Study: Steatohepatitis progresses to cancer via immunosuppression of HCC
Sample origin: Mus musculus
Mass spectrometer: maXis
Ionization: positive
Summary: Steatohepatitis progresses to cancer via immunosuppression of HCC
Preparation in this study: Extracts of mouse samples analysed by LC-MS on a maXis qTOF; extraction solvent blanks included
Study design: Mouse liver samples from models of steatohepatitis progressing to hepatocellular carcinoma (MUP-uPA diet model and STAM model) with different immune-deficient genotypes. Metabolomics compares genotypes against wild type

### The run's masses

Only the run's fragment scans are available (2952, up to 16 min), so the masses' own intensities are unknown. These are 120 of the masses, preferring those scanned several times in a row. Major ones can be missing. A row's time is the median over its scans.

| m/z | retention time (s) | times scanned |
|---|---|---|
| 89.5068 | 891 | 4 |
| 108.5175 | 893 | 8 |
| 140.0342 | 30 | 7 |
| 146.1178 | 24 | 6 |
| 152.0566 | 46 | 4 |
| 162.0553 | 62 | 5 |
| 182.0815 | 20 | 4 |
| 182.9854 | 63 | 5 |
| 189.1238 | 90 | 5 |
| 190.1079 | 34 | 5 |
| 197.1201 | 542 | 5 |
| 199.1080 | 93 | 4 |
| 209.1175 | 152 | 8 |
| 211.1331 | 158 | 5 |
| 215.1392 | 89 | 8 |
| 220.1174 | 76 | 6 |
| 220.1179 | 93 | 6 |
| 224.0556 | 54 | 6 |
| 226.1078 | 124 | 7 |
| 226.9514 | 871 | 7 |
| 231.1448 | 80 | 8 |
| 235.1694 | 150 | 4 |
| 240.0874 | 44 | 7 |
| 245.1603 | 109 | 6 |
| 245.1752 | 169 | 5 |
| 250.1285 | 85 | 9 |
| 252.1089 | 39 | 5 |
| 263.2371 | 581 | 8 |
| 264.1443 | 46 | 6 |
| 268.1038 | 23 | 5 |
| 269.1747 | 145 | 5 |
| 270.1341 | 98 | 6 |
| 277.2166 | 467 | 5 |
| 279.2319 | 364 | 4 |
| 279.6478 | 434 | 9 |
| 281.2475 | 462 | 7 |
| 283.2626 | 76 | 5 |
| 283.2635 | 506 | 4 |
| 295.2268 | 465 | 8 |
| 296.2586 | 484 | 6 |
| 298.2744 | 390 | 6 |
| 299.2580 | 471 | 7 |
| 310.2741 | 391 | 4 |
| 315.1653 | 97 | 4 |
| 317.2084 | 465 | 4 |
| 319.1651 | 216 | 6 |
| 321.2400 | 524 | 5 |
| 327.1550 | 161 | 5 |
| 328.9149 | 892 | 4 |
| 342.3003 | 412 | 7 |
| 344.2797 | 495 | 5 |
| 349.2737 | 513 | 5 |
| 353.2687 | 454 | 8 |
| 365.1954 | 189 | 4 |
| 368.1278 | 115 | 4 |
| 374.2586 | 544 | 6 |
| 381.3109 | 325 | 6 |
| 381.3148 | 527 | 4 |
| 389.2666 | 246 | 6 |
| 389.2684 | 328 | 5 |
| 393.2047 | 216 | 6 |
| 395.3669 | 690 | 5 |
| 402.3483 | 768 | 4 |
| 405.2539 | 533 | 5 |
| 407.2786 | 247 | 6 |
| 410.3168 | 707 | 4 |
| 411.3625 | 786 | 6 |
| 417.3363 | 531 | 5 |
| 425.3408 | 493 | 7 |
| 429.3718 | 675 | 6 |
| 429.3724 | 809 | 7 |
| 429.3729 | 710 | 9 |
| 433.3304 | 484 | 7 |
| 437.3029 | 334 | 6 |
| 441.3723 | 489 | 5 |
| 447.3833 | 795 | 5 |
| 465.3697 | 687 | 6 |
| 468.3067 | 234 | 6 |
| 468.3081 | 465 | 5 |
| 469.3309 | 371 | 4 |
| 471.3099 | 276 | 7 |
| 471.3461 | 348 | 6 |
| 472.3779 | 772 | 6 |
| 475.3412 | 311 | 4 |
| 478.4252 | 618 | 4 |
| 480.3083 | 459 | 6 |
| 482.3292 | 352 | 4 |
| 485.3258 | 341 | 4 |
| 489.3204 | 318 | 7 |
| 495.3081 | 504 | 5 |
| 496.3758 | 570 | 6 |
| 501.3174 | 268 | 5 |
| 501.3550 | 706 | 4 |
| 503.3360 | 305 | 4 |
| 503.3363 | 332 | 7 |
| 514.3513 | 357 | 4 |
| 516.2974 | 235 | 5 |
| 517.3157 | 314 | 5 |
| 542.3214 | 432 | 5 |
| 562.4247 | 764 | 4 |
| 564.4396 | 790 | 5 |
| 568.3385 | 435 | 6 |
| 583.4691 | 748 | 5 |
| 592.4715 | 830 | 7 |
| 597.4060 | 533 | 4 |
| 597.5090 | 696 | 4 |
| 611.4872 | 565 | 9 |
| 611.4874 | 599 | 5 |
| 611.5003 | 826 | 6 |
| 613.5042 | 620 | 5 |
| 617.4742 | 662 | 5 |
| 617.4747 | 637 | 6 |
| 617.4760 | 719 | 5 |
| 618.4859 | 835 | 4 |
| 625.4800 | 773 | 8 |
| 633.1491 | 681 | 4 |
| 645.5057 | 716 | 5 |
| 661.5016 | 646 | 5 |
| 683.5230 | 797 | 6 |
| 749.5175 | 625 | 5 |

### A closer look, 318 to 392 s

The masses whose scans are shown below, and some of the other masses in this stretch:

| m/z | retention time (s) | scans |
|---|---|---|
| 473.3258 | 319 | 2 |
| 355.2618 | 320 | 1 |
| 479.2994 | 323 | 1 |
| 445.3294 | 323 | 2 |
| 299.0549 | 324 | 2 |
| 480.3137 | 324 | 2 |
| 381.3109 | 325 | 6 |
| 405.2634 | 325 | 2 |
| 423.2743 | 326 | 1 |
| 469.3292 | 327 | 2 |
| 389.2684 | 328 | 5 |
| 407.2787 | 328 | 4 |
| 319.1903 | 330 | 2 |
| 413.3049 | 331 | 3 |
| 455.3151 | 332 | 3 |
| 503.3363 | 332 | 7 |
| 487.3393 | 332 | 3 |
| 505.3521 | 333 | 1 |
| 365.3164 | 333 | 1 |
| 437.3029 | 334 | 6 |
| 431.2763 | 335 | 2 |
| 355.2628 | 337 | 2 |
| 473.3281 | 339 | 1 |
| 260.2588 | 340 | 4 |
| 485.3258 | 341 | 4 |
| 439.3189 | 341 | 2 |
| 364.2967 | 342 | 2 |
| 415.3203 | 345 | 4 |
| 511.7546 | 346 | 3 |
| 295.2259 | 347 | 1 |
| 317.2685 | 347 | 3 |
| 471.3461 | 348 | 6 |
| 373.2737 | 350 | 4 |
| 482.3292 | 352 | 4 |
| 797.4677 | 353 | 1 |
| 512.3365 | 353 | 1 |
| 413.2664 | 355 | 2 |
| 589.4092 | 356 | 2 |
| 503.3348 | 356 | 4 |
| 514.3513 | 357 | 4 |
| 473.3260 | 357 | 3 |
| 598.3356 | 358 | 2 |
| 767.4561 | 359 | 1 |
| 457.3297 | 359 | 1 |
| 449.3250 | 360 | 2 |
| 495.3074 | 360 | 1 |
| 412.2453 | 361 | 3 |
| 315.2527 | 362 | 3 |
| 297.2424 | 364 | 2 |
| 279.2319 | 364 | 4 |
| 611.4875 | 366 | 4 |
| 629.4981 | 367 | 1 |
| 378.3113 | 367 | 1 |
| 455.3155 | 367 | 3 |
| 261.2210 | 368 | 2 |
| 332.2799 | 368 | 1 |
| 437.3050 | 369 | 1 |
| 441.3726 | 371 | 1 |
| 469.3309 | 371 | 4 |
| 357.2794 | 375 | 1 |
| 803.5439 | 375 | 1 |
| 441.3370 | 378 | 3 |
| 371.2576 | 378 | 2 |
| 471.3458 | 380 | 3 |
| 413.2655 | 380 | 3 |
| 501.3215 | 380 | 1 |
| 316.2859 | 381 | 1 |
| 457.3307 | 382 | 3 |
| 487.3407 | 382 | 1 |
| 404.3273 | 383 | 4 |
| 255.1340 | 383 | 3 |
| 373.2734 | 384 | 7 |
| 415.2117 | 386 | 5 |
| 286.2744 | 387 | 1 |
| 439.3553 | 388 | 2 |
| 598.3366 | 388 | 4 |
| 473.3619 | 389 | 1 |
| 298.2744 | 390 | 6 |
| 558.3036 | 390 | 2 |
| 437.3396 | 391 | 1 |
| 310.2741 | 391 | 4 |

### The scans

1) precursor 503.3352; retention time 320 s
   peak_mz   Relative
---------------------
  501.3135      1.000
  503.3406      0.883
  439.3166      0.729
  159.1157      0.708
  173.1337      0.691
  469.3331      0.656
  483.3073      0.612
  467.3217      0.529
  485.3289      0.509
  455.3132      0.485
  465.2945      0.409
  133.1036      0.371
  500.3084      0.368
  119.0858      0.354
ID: Fragments with one fitting formula: 119.0858 C9H11+.

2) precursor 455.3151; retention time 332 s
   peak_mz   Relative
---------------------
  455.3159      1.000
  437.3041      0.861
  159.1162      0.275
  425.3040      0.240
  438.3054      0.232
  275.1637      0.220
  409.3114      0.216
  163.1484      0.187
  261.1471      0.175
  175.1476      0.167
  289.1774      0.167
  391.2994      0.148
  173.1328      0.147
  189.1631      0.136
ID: The ion is C29H43O4+. (p = 1.00).
Annotated peaks: 455.3159 = C29H43O4+ (precursor) | 437.3041 = C29H41O3+ (H2O lost) | 425.3040 = C28H41O3+ (CH2O lost) | 409.3114 = C28H41O2+ (CH2O2 lost) | 391.2994 = C28H39O+ (CH2O2 + H2O lost) | 275.1637 = C17H23O3+ | 261.1471 = C16H21O3+ | 189.1631 = C14H21+ | 175.1476 = C13H19+ | 173.1328 = C13H17+ | 163.1484 = C12H19+ | 159.1162 = C12H15+

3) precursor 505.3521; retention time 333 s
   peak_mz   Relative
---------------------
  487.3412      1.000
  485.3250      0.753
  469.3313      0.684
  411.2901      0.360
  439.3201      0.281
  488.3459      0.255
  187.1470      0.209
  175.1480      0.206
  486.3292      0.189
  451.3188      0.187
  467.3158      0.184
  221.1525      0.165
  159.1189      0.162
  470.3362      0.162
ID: The ion is C30H49O6+. (p = 1.00).
Annotated peaks: 487.3412 = C30H47O5+ (H2O lost) | 469.3313 = C30H45O4+ (2 H2O lost) | 451.3188 = C30H43O3+ (3 H2O lost) | 439.3201 = C29H43O3+ | 411.2901 = C27H39O3+ | 221.1525 = C14H21O2+ | 187.1470 = C14H19+ | 175.1480 = C13H19+

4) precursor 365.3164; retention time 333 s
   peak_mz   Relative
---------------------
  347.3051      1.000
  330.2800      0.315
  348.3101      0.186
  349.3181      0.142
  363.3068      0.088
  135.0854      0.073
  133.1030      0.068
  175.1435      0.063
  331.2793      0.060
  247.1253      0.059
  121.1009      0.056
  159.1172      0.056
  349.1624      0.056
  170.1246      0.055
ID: The ion is C22H41N2O2+. (p = 0.97).
Annotated peaks: 347.3051 = C22H39N2O+ (H2O lost) | 330.2800 = C22H36NO+ (H2O + NH3 lost) | 175.1435 = C8H19N2O2+ | 159.1172 = C12H15+ | 121.1009 = C9H13+

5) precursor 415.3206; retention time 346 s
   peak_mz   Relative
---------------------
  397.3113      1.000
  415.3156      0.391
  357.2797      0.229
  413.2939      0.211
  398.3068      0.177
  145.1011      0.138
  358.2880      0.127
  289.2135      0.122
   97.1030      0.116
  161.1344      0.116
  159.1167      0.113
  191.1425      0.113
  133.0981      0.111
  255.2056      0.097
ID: The ion is C27H43O3+. (p = 1.00).
Annotated peaks: 415.3156 = C27H43O3+ (precursor) | 397.3113 = C27H41O2+ (H2O lost) | 357.2797 = C24H37O2+ (C3H6O lost) | 191.1425 = C13H19O+ | 159.1167 = C12H15+ | 145.1011 = C11H13+

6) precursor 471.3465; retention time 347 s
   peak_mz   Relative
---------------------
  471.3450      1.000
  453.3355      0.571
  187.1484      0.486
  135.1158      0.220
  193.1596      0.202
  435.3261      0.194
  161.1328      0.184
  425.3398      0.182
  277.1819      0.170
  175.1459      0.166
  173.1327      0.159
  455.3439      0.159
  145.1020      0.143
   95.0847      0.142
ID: The ion is C30H47O4+. (p = 1.00).
Annotated peaks: 471.3450 = C30H47O4+ (precursor) | 453.3355 = C30H45O3+ (H2O lost) | 435.3261 = C30H43O2+ (2 H2O lost) | 425.3398 = C29H45O2+ (CH2O2 lost) | 187.1484 = C14H19+ | 173.1327 = C13H17+ | 161.1328 = C12H17+ | 145.1020 = C11H13+ | 135.1158 = C10H15+ | 95.0847 = C7H11+

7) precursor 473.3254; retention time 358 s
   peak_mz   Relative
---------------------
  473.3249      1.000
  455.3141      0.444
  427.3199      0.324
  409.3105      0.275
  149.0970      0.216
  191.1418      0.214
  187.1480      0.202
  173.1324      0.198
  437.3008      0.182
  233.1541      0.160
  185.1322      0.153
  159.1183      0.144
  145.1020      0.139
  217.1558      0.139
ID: C29H45O5+; most likely C29H44O5 as [M+H]+. No structure assigned. (p = 0.83).
Annotated peaks: 473.3249 = C29H45O5+ (precursor) | 455.3141 = C29H43O4+ (H2O lost) | 427.3199 = C28H43O3+ (CH2O2 lost) | 409.3105 = C28H41O2+ (CH2O2 + H2O lost) | 233.1541 = C15H21O2+ | 187.1480 = C14H19+ | 185.1322 = C14H17+ | 173.1324 = C13H17+ | 145.1020 = C11H13+

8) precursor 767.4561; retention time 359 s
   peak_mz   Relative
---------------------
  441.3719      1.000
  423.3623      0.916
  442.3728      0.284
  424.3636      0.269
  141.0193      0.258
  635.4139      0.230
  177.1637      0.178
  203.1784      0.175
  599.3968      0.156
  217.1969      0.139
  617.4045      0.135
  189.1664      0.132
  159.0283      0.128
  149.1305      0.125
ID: [M+H]+ of C41H66O13; a weak lead is Soyasaponin IV, CC1(C)CC(O)C2(C)CCC3(C)C(=CCC4C5(C)CCC(OC6OC(C(=O)O)C(O)C(O)C6OC6OCC(O)C(O)C6O)C(C)(CO)C5CCC43C)C2C1 or something close to it. (p = 0.56).
Annotated peaks: 635.4139 = C36H59O9+ | 617.4045 = C36H57O8+ | 599.3968 = C29H59O12+ | 441.3719 = C30H49O2+ | 423.3623 = C30H47O+ | 203.1784 = C15H23+ | 177.1637 = C13H21+ | 159.0283 = C6H7O5+
Candidates for C41H66O13 [M+H]+, with the chance of each: Soyasaponin IV, CC1(C)CC(O)C2(C)CCC3(C)C(=CCC4C5(C)CCC(OC6OC(C(=O)O)C(O)C(O)C6OC6OCC(O)C(O)C6O)C(C)(CO)C5CCC43C)C2C1 (16%) | other (84%)

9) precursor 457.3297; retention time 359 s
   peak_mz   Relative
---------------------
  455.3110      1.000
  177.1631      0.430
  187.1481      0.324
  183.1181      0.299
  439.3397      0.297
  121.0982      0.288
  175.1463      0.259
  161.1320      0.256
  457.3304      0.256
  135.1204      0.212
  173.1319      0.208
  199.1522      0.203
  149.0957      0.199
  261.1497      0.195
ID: Tentative composition C29H45O4+. This scan alone may not settle the call.

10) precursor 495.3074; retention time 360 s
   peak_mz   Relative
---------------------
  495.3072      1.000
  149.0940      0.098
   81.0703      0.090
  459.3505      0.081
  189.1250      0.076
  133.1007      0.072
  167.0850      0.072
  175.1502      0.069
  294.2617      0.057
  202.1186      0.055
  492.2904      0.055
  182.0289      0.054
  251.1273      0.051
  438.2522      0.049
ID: Appears at about the same time as scan 7, and together they fit one molecule, C29H44O5, as [M+H]+ there and [M+Na]+ here. The ion is then C29H44NaO5+.

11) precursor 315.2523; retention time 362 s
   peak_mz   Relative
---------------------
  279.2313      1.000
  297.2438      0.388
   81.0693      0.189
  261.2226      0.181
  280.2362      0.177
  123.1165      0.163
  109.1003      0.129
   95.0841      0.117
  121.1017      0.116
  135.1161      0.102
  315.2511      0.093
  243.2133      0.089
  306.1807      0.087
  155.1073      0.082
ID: Tentative composition C18H35O4+. This scan alone may not settle the call. (p = 0.87).
Annotated peaks: 315.2511 = C18H35O4+ (precursor) | 279.2313 = C18H31O2+ (2 H2O lost) | 155.1073 = C9H15O2+ | 135.1161 = C10H15+ | 123.1165 = C9H15+ | 121.1017 = C9H13+ | 109.1003 = C8H13+ | 81.0693 = C6H9+

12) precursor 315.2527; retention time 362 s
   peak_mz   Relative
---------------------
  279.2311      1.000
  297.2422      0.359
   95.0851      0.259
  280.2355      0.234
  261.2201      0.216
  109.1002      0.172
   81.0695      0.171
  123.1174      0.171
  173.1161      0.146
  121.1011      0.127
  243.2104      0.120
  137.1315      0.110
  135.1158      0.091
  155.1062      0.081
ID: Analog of FA 18:2;O; mass difference +18.0106, +H2O. That gives C18H35O4+. The link is tentative.
Annotated peaks: 297.2422 = C18H33O3+ (H2O lost) | 279.2311 = C18H31O2+ (2 H2O lost) | 261.2201 = C18H29O+ (3 H2O lost) | 243.2104 = C18H27+ | 137.1315 = C10H17+ | 135.1158 = C10H15+ | 123.1174 = C9H15+ | 121.1011 = C9H13+ | 109.1002 = C8H13+ | 95.0851 = C7H11+ | 81.0695 = C6H9+

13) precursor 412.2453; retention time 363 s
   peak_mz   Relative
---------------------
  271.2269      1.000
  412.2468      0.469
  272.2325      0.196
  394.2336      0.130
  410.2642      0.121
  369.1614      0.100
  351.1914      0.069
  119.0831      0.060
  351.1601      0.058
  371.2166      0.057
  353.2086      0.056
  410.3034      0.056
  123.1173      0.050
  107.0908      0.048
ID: Lipid: LPE 13:0 (C18H38NO7P, [M+H]+).
Annotated peaks: 412.2468 = C18H39NO7P+ (precursor) | 394.2336 = C18H37NO6P+ (H2O lost) | 353.2086 = C16H34O6P+ (C2H5NO lost) | 351.1914 = C16H32O6P+ (C2H7NO lost) | 271.2269 = C16H31O3+ | 123.1173 = C9H15+

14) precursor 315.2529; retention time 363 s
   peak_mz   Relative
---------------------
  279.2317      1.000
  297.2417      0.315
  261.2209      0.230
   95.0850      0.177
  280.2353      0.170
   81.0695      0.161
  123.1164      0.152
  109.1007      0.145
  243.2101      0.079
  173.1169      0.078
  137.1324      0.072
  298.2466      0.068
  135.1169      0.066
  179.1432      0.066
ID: Level 3: related to FA 18:2;O, with +H2O (+18.0106 Da). Ion formula C18H35O4+. The scaffold is a hypothesis.
Annotated peaks: 297.2417 = C18H33O3+ (H2O lost) | 279.2317 = C18H31O2+ (2 H2O lost) | 261.2209 = C18H29O+ (3 H2O lost) | 243.2101 = C18H27+ | 137.1324 = C10H17+ | 135.1169 = C10H15+ | 123.1164 = C9H15+ | 109.1007 = C8H13+ | 95.0850 = C7H11+ | 81.0695 = C6H9+

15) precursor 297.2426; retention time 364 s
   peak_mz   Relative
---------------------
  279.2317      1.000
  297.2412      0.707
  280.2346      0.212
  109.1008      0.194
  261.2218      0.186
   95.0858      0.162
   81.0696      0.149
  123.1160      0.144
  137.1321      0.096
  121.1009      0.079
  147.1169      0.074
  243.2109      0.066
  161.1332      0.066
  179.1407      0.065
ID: The ion is C18H33O3+. May be an in-source fragment. (p = 1.00).
Annotated peaks: 297.2412 = C18H33O3+ (precursor) | 279.2317 = C18H31O2+ (H2O lost) | 261.2218 = C18H29O+ (2 H2O lost) | 243.2109 = C18H27+ (3 H2O lost) | 161.1332 = C12H17+ | 147.1169 = C11H15+ | 137.1321 = C10H17+ | 123.1160 = C9H15+ | 121.1009 = C9H13+ | 109.1008 = C8H13+ | 95.0858 = C7H11+ | 81.0696 = C6H9+

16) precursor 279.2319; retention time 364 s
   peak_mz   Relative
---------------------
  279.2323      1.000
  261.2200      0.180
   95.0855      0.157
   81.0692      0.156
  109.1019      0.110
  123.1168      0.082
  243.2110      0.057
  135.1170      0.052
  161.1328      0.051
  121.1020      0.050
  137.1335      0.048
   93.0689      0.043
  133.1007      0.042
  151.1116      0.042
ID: The ion is C18H31O2+. (p = 1.00).
Annotated peaks: 279.2323 = C18H31O2+ (precursor) | 261.2200 = C18H29O+ (H2O lost) | 243.2110 = C18H27+ (2 H2O lost) | 161.1328 = C12H17+ | 151.1116 = C10H15O+ | 135.1170 = C10H15+ | 133.1007 = C10H13+ | 123.1168 = C9H15+ | 121.1020 = C9H13+ | 109.1019 = C8H13+ | 95.0855 = C7H11+ | 93.0689 = C7H9+ | 81.0692 = C6H9+

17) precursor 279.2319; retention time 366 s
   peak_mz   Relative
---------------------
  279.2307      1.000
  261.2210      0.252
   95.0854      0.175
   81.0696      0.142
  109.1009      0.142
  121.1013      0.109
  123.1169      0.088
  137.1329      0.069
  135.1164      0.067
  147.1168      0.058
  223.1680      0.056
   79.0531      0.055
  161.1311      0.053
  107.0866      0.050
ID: The ion is C18H31O2+. (p = 1.00).
Annotated peaks: 279.2307 = C18H31O2+ (precursor) | 261.2210 = C18H29O+ (H2O lost) | 223.1680 = C14H23O2+ (C4H8 lost) | 147.1168 = C11H15+ | 137.1329 = C10H17+ | 135.1164 = C10H15+ | 123.1169 = C9H15+ | 121.1013 = C9H13+ | 109.1009 = C8H13+ | 95.0854 = C7H11+ | 81.0696 = C6H9+ | 79.0531 = C6H7+

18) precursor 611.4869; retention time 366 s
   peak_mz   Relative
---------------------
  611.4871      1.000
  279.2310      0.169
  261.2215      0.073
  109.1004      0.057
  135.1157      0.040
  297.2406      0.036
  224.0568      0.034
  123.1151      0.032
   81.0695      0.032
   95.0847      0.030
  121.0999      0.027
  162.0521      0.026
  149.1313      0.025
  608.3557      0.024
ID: Tentative composition C36H67O7+. (p = 0.60).
Annotated peaks: 611.4871 = C36H67O7+ (precursor) | 279.2310 = C18H31O2+ | 261.2215 = C18H29O+ | 149.1313 = C11H17+ | 109.1004 = C8H13+ | 95.0847 = C7H11+ | 81.0695 = C6H9+

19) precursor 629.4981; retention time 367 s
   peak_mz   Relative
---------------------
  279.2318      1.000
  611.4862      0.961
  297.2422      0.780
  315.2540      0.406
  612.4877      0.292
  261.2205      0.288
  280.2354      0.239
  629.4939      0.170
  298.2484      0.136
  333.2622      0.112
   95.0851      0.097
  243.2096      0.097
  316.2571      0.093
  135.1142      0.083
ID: The ion is C36H69O8+. (p = 0.93).
Annotated peaks: 629.4939 = C36H69O8+ (precursor) | 611.4862 = C36H67O7+ (H2O lost) | 333.2622 = C18H37O5+ | 315.2540 = C18H35O4+ | 297.2422 = C18H33O3+ | 279.2318 = C18H31O2+ | 261.2205 = C18H29O+ | 243.2096 = C18H27+ | 95.0851 = C7H11+

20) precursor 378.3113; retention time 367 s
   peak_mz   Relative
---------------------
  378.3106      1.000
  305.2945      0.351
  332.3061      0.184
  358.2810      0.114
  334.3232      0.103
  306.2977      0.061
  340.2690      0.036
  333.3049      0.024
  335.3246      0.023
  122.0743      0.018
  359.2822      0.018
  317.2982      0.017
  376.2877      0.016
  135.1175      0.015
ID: Tentative composition C22H40N3O2+. This scan alone may not settle the call. (p = 0.79).
Annotated peaks: 378.3106 = C22H40N3O2+ (precursor) | 332.3061 = C21H38N3+ (CH2O2 lost) | 305.2945 = C20H37N2+ (C2H3NO2 lost) | 135.1175 = C10H15+

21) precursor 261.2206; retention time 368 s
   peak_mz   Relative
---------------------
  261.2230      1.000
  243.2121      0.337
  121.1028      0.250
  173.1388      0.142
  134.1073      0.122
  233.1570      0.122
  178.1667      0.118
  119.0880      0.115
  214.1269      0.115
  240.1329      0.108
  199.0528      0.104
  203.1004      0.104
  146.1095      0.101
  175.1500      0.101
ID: Unknown.

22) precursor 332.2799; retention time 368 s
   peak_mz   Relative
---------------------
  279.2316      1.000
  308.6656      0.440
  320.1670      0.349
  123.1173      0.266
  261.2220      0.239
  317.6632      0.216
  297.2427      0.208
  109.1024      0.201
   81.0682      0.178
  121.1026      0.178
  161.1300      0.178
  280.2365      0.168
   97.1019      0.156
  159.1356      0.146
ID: Tentative composition C18H38NO4+. Some main peaks are unassigned, so the spectrum may be mixed.

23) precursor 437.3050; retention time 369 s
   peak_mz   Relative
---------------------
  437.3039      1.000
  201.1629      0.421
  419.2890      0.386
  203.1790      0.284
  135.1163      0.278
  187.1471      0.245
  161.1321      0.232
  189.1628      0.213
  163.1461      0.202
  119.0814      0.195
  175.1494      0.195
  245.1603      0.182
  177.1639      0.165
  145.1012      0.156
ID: The ion is C29H41O3+.

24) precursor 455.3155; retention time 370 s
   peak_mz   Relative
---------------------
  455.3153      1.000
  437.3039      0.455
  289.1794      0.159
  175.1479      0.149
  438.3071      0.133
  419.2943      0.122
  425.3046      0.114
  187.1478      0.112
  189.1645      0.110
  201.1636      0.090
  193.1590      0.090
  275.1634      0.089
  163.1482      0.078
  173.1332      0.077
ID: The ion is C29H43O4+. (p = 1.00).
Annotated peaks: 455.3153 = C29H43O4+ (precursor) | 437.3039 = C29H41O3+ (H2O lost) | 425.3046 = C28H41O3+ (CH2O lost) | 419.2943 = C29H39O2+ (2 H2O lost) | 289.1794 = C18H25O3+ | 275.1634 = C17H23O3+ | 201.1636 = C15H21+ | 193.1590 = C13H21O+ | 189.1645 = C14H21+ | 187.1478 = C14H19+ | 175.1479 = C13H19+ | 173.1332 = C13H17+ | 163.1482 = C12H19+

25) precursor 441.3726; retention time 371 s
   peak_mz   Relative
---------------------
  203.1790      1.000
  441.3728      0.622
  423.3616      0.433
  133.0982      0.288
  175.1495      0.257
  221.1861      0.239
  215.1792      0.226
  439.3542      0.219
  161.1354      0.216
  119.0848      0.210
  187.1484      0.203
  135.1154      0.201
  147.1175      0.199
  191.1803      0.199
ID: The ion is C30H49O2+.

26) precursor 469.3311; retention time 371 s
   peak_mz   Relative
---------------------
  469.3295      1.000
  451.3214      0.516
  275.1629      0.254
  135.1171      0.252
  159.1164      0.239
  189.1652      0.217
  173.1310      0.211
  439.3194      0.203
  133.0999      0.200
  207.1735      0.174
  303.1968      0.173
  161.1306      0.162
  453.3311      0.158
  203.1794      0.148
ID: The ion is C30H45O4+. (p = 1.00).
Annotated peaks: 469.3295 = C30H45O4+ (precursor) | 451.3214 = C30H43O3+ (H2O lost) | 439.3194 = C29H43O3+ (CH2O lost) | 275.1629 = C17H23O3+ | 207.1735 = C14H23O+ | 203.1794 = C15H23+ | 159.1164 = C12H15+ | 135.1171 = C10H15+

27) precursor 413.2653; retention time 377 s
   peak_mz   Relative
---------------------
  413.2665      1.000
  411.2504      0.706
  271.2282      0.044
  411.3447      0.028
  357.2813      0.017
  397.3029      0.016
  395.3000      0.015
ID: Tentative composition C24H38NaO4+. This scan alone may not settle the call.

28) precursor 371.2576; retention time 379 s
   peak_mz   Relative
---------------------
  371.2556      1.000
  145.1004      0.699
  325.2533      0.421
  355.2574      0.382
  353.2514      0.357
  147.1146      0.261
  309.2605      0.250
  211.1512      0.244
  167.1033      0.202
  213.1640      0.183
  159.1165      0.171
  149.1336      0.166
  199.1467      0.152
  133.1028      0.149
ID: Fragments with one fitting formula: 159.1165 C12H15+, 145.1004 C11H13+.

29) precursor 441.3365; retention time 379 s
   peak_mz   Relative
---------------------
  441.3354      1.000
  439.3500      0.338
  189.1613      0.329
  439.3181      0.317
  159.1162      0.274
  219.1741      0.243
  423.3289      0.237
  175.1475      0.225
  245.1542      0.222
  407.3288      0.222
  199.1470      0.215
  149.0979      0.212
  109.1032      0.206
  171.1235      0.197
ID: The ion is C29H45O3+.

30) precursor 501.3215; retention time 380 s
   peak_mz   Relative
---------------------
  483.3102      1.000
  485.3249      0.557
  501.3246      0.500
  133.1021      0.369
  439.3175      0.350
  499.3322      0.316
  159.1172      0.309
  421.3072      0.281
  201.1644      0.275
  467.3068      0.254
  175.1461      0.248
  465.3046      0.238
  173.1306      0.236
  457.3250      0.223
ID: Precursor loses H2O to 483.3102. Fragments with one fitting formula: 159.1172 C12H15+.

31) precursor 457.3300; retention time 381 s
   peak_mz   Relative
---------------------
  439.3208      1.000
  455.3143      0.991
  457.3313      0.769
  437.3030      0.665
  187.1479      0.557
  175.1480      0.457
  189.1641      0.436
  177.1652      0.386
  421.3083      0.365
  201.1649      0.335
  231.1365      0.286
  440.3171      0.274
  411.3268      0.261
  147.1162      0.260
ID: The ion is C29H45O4+.

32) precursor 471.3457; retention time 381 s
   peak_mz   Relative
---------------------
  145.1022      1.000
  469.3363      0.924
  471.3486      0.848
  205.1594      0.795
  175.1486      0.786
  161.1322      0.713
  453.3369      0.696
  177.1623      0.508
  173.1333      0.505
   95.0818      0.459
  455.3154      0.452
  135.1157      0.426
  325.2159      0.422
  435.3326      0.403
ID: The ion is C30H47O4+. This scan alone may not settle the call.

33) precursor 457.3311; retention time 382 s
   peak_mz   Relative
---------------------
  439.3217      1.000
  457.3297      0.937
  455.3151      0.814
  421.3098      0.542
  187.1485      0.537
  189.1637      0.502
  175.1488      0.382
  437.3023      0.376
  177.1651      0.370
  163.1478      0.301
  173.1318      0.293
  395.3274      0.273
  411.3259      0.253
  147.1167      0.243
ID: The ion is C29H45O4+. (p = 1.00).
Annotated peaks: 457.3297 = C29H45O4+ (precursor) | 439.3217 = C29H43O3+ (H2O lost) | 421.3098 = C29H41O2+ (2 H2O lost) | 411.3259 = C28H43O2+ (CH2O2 lost) | 189.1637 = C14H21+ | 187.1485 = C14H19+ | 175.1488 = C13H19+ | 173.1318 = C13H17+ | 163.1478 = C12H19+ | 147.1167 = C11H15+

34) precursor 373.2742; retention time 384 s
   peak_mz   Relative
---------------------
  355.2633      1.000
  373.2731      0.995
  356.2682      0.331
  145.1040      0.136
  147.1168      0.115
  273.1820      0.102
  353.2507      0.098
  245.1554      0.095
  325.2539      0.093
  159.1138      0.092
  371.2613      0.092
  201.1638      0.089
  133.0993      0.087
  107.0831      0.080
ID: The ion is C24H37O3+. (p = 0.99). Likely class: Steroids and steroid derivatives.
Annotated peaks: 373.2731 = C24H37O3+ (precursor) | 355.2633 = C24H35O2+ (H2O lost) | 201.1638 = C15H21+ | 147.1168 = C11H15+

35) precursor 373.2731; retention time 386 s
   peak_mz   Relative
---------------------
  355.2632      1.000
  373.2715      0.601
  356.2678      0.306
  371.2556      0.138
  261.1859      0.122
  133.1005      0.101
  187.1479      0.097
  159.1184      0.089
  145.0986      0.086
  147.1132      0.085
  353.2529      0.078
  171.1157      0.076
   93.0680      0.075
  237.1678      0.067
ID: The ion is C24H37O3+. (p = 0.99). Likely class: Steroids and steroid derivatives.
Annotated peaks: 373.2715 = C24H37O3+ (precursor) | 355.2632 = C24H35O2+ (H2O lost) | 187.1479 = C14H19+ | 171.1157 = C13H15+ | 133.1005 = C10H13+

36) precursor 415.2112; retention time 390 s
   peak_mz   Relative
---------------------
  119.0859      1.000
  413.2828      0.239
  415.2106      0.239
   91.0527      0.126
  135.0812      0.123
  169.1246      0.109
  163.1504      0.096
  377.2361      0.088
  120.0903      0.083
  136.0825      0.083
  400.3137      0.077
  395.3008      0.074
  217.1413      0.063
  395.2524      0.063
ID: The ion is C24H31O6+. (p = 0.97).
Annotated peaks: 415.2106 = C24H31O6+ (precursor) | 135.0812 = C9H11O+ | 119.0859 = C9H11+

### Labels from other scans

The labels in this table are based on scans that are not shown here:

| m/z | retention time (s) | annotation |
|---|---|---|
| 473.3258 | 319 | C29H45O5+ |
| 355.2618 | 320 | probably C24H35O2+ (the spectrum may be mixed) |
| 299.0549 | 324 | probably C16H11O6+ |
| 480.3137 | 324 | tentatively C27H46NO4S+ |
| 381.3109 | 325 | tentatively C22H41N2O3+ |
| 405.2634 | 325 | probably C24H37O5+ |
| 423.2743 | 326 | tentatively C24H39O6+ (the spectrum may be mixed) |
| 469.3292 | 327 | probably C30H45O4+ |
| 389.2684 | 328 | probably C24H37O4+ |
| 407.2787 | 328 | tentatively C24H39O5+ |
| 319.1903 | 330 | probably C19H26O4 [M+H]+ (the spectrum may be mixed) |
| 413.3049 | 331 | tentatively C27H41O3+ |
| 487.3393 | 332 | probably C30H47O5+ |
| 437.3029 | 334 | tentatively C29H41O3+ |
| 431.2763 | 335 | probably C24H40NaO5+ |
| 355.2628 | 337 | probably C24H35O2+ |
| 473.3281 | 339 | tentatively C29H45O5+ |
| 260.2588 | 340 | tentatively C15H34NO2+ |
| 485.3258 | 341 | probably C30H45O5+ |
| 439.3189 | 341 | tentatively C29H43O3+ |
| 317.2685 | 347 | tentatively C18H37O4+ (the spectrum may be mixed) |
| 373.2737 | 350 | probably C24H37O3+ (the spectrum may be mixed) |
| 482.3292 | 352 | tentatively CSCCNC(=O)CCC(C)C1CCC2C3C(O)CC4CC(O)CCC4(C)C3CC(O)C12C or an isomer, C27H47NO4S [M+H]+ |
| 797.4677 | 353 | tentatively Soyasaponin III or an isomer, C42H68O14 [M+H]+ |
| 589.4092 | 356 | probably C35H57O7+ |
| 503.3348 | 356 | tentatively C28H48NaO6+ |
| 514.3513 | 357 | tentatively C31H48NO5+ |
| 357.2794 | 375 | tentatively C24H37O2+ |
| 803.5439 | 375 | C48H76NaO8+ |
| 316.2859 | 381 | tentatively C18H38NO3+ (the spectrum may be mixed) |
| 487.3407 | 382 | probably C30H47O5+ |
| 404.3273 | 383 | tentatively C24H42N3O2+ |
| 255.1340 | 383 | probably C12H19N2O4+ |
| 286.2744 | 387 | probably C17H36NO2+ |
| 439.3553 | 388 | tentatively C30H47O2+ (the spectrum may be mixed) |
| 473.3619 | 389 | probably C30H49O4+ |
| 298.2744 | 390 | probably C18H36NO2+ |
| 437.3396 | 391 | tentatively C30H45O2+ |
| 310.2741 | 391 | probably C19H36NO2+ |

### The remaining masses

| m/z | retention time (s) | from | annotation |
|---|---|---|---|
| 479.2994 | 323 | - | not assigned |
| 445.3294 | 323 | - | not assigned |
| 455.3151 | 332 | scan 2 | C29H43O4+ |
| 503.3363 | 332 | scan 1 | not assigned |
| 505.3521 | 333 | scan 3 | C30H49O6+ |
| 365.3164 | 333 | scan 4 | C22H41N2O2+ |
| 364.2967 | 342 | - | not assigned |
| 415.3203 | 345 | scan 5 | C27H43O3+ |
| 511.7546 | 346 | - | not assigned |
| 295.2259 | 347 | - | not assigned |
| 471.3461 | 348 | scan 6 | C30H47O4+ |
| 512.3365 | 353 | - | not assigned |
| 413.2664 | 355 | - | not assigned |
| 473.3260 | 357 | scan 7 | probably C29H44O5 [M+H]+ |
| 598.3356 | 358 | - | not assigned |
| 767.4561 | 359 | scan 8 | tentatively Soyasaponin IV or an isomer, C41H66O13 [M+H]+ |
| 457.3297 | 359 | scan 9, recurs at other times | tentatively C29H45O4+ (perhaps background, or a peak's tail) |
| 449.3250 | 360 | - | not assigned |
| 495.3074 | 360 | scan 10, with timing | probably [M+Na]+ of the molecule that gives 473.3260 (C29H44O5) |
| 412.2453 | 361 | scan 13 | LPE 13:0, C18H38NO7P [M+H]+ |
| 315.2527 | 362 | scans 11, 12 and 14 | tentatively C18H35O4+ |
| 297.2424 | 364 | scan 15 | C18H33O3+ |
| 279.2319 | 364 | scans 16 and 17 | C18H31O2+ |
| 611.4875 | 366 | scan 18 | tentatively C36H67O7+ |
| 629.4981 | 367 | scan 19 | C36H69O8+ |
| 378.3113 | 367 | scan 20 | tentatively C22H40N3O2+ |
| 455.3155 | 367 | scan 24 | C29H43O4+ |
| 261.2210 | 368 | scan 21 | not assigned |
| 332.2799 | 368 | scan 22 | tentatively C18H38NO4+ (the spectrum may be mixed) |
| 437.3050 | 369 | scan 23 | probably C29H41O3+ |
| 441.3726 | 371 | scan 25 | probably C30H49O2+ |
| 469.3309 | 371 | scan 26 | C30H45O4+ |
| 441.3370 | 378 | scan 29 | probably C29H45O3+ |
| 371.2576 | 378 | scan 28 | not assigned |
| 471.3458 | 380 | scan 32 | probably C30H47O4+ |
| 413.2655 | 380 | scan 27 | tentatively C24H38NaO4+ |
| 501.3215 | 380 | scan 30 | not assigned |
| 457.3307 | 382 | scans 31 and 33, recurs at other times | probably C29H45O4+ (perhaps background, or a peak's tail) |
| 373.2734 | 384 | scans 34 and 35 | C24H37O3+ |
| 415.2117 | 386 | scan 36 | C24H31O6+ |
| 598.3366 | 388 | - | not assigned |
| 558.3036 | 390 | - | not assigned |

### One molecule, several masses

- At 357 s, 2 masses probably come from one molecule, C29H44O5: 473.3260 [M+H]+ and 495.3074 [M+Na]+.